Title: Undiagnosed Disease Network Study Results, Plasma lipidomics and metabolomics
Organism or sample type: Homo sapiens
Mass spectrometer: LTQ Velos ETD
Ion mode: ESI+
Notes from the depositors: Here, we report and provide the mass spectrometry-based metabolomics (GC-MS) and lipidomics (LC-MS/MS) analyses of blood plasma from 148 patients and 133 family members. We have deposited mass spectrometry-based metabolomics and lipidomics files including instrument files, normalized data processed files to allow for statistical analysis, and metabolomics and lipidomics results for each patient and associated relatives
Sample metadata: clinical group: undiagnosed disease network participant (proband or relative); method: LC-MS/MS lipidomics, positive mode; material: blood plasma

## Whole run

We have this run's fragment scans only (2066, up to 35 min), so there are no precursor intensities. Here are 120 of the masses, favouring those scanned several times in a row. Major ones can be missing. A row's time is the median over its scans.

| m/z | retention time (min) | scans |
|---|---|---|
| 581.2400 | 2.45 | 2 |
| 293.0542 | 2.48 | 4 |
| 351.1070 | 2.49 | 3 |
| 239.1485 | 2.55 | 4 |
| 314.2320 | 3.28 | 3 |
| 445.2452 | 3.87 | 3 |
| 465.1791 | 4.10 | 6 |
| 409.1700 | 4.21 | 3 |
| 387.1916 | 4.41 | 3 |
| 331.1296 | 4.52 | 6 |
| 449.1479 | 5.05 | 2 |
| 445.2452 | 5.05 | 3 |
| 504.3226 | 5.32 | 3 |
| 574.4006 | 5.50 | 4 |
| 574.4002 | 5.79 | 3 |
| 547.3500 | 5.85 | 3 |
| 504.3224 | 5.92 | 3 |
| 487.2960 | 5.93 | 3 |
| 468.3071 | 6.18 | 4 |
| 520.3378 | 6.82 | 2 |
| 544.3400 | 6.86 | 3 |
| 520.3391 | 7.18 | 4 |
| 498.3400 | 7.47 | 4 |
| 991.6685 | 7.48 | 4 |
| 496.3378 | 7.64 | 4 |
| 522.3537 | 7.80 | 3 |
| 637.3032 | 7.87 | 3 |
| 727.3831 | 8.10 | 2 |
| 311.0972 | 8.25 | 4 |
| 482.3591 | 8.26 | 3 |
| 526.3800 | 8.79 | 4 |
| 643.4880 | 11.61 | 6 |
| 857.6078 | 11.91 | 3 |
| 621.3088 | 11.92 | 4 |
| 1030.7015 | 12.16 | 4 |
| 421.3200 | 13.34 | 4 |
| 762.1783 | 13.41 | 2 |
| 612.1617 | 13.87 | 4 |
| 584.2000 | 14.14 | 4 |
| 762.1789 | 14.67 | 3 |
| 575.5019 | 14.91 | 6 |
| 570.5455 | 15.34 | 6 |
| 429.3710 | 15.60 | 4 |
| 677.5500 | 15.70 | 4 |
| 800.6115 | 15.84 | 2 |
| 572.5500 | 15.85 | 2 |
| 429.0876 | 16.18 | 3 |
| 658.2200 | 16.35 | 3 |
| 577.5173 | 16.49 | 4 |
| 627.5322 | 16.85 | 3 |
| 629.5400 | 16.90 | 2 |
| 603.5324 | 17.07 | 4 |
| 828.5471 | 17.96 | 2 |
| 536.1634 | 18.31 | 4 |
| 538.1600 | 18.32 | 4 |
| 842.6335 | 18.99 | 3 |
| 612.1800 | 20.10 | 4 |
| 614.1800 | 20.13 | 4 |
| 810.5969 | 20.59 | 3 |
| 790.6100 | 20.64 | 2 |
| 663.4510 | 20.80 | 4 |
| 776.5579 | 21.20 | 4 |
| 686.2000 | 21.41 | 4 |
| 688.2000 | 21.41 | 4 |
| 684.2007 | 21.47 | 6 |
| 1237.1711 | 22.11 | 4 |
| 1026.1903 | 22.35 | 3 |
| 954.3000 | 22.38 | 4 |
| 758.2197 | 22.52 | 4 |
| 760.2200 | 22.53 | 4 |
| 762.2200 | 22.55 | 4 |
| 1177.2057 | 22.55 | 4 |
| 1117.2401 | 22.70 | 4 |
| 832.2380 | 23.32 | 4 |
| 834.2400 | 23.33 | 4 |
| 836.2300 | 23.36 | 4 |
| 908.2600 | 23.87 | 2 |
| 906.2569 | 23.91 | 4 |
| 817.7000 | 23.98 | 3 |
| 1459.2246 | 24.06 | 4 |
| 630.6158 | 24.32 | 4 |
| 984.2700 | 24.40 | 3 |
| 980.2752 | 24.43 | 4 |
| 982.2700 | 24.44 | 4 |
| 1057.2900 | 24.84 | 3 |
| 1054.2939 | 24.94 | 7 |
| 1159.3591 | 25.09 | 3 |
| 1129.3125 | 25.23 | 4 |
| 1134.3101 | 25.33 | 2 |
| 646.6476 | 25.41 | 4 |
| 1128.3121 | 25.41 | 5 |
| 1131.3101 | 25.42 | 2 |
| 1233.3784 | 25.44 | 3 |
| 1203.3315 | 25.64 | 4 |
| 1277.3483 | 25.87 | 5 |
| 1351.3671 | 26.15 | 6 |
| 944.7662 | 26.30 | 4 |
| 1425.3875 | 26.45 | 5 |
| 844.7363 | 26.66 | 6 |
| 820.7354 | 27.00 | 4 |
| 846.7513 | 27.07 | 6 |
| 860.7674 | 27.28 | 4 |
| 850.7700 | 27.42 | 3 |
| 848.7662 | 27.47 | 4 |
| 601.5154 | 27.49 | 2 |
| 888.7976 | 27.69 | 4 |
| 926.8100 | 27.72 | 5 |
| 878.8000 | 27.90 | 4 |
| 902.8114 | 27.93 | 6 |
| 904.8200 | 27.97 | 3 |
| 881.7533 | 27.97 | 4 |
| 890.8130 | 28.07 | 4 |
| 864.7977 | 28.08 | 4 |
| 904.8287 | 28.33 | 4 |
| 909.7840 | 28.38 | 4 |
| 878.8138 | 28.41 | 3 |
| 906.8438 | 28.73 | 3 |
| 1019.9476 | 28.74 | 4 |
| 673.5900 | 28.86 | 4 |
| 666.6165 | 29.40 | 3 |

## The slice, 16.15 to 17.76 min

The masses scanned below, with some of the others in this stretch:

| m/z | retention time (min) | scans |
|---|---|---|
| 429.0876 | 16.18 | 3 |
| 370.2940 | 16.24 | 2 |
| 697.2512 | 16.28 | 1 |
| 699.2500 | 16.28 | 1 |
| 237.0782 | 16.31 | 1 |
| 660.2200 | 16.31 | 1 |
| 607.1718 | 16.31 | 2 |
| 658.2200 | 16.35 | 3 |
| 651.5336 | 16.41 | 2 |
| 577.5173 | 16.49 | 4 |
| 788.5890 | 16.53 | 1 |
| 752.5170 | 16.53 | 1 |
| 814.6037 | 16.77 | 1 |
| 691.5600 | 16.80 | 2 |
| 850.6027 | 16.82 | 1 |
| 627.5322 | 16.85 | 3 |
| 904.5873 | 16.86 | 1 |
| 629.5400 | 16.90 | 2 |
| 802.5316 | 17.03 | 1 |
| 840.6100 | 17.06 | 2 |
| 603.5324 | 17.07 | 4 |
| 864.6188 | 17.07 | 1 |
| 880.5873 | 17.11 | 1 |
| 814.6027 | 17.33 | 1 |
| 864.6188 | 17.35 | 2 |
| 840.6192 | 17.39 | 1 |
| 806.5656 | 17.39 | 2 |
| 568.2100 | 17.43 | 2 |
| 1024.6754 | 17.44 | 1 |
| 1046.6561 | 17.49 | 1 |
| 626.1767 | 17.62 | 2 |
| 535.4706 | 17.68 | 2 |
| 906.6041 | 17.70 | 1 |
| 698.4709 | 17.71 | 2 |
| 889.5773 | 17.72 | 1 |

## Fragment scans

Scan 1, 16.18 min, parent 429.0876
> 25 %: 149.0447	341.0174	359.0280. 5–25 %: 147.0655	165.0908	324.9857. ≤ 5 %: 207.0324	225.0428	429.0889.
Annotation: Reads as siloxane background ion.

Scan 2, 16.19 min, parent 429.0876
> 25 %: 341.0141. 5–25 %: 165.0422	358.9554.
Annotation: Reads as siloxane background ion. A better scan would help confirm this.

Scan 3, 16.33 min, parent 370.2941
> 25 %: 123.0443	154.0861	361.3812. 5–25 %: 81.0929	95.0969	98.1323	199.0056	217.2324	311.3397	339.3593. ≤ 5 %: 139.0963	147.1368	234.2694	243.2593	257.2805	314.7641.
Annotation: Ion formula C21H40NO4+; adduct and structure open.
Assigned peaks: 123.0443 C7H7O2+ | 154.0861 C8H12NO2+

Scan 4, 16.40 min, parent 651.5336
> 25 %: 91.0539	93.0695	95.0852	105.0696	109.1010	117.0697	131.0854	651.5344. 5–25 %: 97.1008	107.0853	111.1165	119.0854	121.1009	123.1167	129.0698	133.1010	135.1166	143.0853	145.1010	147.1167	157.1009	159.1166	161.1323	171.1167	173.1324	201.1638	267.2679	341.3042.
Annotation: C43H71O4+; most likely C43H72O5 as [M+H-H2O]+. No structure assigned.
Assigned peaks: 91.0539 C7H7+ | 93.0695 C7H9+ | 95.0852 C7H11+ | 97.1008 C7H13+ | 105.0696 C8H9+ | 107.0853 C8H11+ | 109.1010 C8H13+ | 111.1165 C8H15+ | 117.0697 C9H9+ | 119.0854 C9H11+ | 121.1009 C9H13+ | 123.1167 C9H15+ | 129.0698 C10H9+ | 131.0854 C10H11+ | 133.1010 C10H13+ | 135.1166 C10H15+ | 143.0853 C11H11+ | 145.1010 C11H13+ | 147.1167 C11H15+ | 157.1009 C12H13+ | 159.1166 C12H15+ | 161.1323 C12H17+ | 171.1167 C13H15+ | 173.1324 C13H17+ | 201.1638 C15H21+ | 267.2679 C18H35O+ | 341.3042 C21H41O3+ | 651.5344 precursor

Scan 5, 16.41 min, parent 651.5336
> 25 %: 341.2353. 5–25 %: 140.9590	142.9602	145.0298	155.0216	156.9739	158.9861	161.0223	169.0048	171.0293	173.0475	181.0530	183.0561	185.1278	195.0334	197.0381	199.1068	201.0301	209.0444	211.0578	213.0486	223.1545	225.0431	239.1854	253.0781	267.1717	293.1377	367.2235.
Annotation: Ion formula C43H71O4+; adduct and structure open. A better scan would help confirm this. Much of the strong signal is not assigned to this ion.

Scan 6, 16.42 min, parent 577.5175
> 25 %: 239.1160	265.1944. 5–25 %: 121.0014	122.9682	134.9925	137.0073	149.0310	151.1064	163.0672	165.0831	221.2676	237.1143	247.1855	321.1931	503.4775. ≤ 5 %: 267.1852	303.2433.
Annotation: Ion formula C37H69O4+; adduct and structure open. A better scan would help confirm this.

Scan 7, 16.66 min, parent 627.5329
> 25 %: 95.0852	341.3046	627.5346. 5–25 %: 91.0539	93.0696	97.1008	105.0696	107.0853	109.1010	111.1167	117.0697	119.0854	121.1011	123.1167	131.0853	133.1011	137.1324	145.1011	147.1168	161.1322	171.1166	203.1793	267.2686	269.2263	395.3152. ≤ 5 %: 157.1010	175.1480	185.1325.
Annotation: Best ion formula, uncertain: C41H71O4+.
Assigned peaks: 91.0539 C7H7+ | 93.0696 C7H9+ | 95.0852 C7H11+ | 97.1008 C7H13+ | 105.0696 C8H9+ | 107.0853 C8H11+ | 109.1010 C8H13+ | 111.1167 C8H15+ | 117.0697 C9H9+ | 119.0854 C9H11+ | 121.1011 C9H13+ | 123.1167 C9H15+ | 131.0853 C10H11+ | 133.1011 C10H13+ | 137.1324 C10H17+ | 145.1011 C11H13+ | 147.1168 C11H15+ | 157.1010 C12H13+ | 161.1322 C12H17+ | 171.1166 C13H15+ | 175.1480 C13H19+ | 203.1793 C15H23+ | 267.2686 C18H35O+ | 269.2263 C20H29+ | 341.3046 C21H41O3+ | 395.3152 C24H43O4+ | 627.5346 precursor

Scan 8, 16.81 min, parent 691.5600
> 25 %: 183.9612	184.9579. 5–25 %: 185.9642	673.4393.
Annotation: Reads as inorganic or metal-containing ion. A better scan would help confirm this.

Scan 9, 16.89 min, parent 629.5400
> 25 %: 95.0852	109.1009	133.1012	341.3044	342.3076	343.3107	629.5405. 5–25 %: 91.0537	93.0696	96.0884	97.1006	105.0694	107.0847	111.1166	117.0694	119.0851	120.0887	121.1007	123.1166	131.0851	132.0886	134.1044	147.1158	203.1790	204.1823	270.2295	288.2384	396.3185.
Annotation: By mass alone: 133.1012 C10H13+, 131.0851 C10H11+, 123.1166 C9H15+, 121.1007 C9H13+, 119.0851 C9H11+, 117.0694 C9H9+, 111.1166 C8H15+, 109.1009 C8H13+, 107.0847 C8H11+, 105.0694 C8H9+, 97.1006 C7H13+, 95.0852 C7H11+, 93.0696 C7H9+, 91.0537 C7H7+. Possible markers: 91.0537 (benzyl or tropylium).

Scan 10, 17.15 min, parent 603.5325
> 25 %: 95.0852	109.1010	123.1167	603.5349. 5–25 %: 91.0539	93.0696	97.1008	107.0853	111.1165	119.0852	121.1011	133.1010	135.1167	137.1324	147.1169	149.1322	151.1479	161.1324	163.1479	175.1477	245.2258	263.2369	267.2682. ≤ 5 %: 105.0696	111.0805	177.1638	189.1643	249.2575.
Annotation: C39H71O4+; most likely C39H72O5 as [M+H-H2O]+. No structure assigned.
Assigned peaks: 91.0539 C7H7+ | 93.0696 C7H9+ | 95.0852 C7H11+ | 97.1008 C7H13+ | 105.0696 C8H9+ | 107.0853 C8H11+ | 109.1010 C8H13+ | 111.0805 C7H11O+ | 111.1165 C8H15+ | 119.0852 C9H11+ | 121.1011 C9H13+ | 123.1167 C9H15+ | 133.1010 C10H13+ | 135.1167 C10H15+ | 137.1324 C10H17+ | 147.1169 C11H15+ | 149.1322 C11H17+ | 151.1479 C11H19+ | 161.1324 C12H17+ | 163.1479 C12H19+ | 175.1477 C13H19+ | 177.1638 C13H21+ | 189.1643 C14H21+ | 245.2258 C18H29+ | 249.2575 C18H33+ | 263.2369 C18H31O+ | 267.2682 C18H35O+ | 603.5349 precursor

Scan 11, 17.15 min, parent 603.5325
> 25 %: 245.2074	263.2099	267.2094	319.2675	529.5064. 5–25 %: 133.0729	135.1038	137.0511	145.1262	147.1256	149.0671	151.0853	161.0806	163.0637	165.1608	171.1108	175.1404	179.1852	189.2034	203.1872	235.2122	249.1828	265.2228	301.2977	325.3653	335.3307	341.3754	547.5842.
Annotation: Best ion formula, uncertain: C39H71O4+. Much of the strong signal is not assigned to this ion.

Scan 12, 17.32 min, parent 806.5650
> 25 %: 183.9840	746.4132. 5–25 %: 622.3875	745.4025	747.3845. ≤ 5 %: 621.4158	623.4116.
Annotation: Best ion formula, uncertain: C46H81NO8P+. A better scan would help confirm this. Much of the strong signal is not assigned to this ion.

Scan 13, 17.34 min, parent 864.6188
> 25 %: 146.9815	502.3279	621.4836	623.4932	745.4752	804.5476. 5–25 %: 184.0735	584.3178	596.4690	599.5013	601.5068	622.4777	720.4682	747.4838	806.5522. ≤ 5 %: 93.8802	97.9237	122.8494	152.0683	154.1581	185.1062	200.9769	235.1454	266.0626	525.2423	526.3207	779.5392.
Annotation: Best ion formula, uncertain: C46H90NO11S+. A better scan would help confirm this.

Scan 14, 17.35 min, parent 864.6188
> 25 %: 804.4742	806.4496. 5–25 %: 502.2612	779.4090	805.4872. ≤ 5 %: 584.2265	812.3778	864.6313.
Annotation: Best ion formula, uncertain: C46H90NO11S+. A better scan would help confirm this. Much of the strong signal is not assigned to this ion.

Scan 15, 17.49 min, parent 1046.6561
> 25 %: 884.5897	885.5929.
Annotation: [M+Na]+ of C52H97NO18; a weak lead is iGb3Cer d18:1/16:0, CCCCCCCCCCCCCC=CC(O)C(COC1OC(CO)C(OC2OC(CO)C(O)C(OC3OC(CO)C(O)C(O)C3O)C2O)C(O)C1O)NC(=O)CCCCCCCCCCCCCCC or something close to it. This ion alone may not settle the call.

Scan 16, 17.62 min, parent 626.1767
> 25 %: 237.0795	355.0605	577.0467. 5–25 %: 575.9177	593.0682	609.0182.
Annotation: Reads as siloxane background ion. A better scan would help confirm this.

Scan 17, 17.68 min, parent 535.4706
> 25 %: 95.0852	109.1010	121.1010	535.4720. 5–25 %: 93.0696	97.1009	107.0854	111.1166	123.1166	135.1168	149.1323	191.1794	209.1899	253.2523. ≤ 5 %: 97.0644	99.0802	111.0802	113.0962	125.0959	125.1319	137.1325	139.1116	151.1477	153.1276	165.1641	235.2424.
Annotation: Ion formula C34H63O4+; adduct and structure open.
Assigned peaks: 93.0696 C7H9+ | 95.0852 C7H11+ | 97.1009 C7H13+ | 107.0854 C8H11+ | 109.1010 C8H13+ | 111.0802 C7H11O+ | 111.1166 C8H15+ | 121.1010 C9H13+ | 123.1166 C9H15+ | 125.1319 C9H17+ | 135.1168 C10H15+ | 137.1325 C10H17+ | 139.1116 C9H15O+ | 149.1323 C11H17+ | 153.1276 C10H17O+ | 191.1794 C14H23+ | 209.1899 C14H25O+ | 235.2424 C17H31+ | 253.2523 C17H33O+ | 535.4720 precursor

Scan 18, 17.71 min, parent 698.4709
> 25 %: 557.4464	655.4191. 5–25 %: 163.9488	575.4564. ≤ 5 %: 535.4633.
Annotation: C36H70NNaO8P+; most likely C36H70NO8P as [M+Na]+. No structure assigned. A better scan would help confirm this.
Assigned peaks: 575.4564 C34H65NaO3P+ (C2H5NO5 lost)

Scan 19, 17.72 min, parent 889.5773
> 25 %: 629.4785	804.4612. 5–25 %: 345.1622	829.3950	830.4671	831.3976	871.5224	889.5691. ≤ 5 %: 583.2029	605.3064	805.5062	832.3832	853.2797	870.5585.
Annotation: Best ion formula, uncertain: C47H86O13P+. A better scan would help confirm this. Much of the strong signal is not assigned to this ion.

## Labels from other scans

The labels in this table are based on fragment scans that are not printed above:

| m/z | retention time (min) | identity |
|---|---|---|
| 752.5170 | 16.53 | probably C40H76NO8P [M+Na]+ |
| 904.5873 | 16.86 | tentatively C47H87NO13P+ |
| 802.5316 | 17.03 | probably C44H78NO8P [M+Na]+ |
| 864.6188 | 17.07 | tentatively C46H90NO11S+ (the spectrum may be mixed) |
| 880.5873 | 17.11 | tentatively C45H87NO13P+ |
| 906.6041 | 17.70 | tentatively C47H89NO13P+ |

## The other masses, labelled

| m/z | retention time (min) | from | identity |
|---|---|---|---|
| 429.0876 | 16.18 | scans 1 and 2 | probably a siloxane background ion |
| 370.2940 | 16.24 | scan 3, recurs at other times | C21H40NO4+ (perhaps background, or a peak's tail) |
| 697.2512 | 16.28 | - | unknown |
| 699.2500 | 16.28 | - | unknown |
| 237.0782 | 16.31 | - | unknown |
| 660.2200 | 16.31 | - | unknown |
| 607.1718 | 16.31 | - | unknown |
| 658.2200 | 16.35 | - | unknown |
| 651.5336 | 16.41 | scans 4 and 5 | probably C43H72O5 [M+H-H2O]+ |
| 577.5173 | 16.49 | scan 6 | probably C37H69O4+ |
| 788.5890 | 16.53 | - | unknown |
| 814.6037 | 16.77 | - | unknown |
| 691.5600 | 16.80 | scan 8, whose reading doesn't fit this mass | unknown |
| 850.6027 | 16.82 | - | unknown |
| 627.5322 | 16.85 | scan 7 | tentatively C41H71O4+ |
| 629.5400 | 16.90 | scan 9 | unknown |
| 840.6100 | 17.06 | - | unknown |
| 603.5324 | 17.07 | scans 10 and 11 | probably C39H72O5 [M+H-H2O]+ |
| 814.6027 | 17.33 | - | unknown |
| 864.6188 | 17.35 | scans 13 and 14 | tentatively C46H90NO11S+ |
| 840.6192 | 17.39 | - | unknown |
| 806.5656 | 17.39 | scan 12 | tentatively C46H81NO8P+ (the spectrum may be mixed) |
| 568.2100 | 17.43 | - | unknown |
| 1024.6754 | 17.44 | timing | probably [M+H]+ of the molecule that gives 1046.6561 (tentatively iGb3Cer d18:1/16:0 or an isomer) |
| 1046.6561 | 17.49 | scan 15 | tentatively iGb3Cer d18:1/16:0 or an isomer, C52H97NO18 [M+Na]+ |
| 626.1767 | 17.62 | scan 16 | probably a siloxane background ion |
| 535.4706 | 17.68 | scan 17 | C34H63O4+ |
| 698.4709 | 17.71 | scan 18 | probably C36H70NO8P [M+Na]+ |
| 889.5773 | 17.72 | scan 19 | tentatively C47H86O13P+ (the spectrum may be mixed) |

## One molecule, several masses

- At 17.49 min, 2 masses probably come from one molecule, tentatively iGb3Cer d18:1/16:0 or an isomer (C52H97NO18): 1046.6561 [M+Na]+ and 1024.6754 [M+H]+.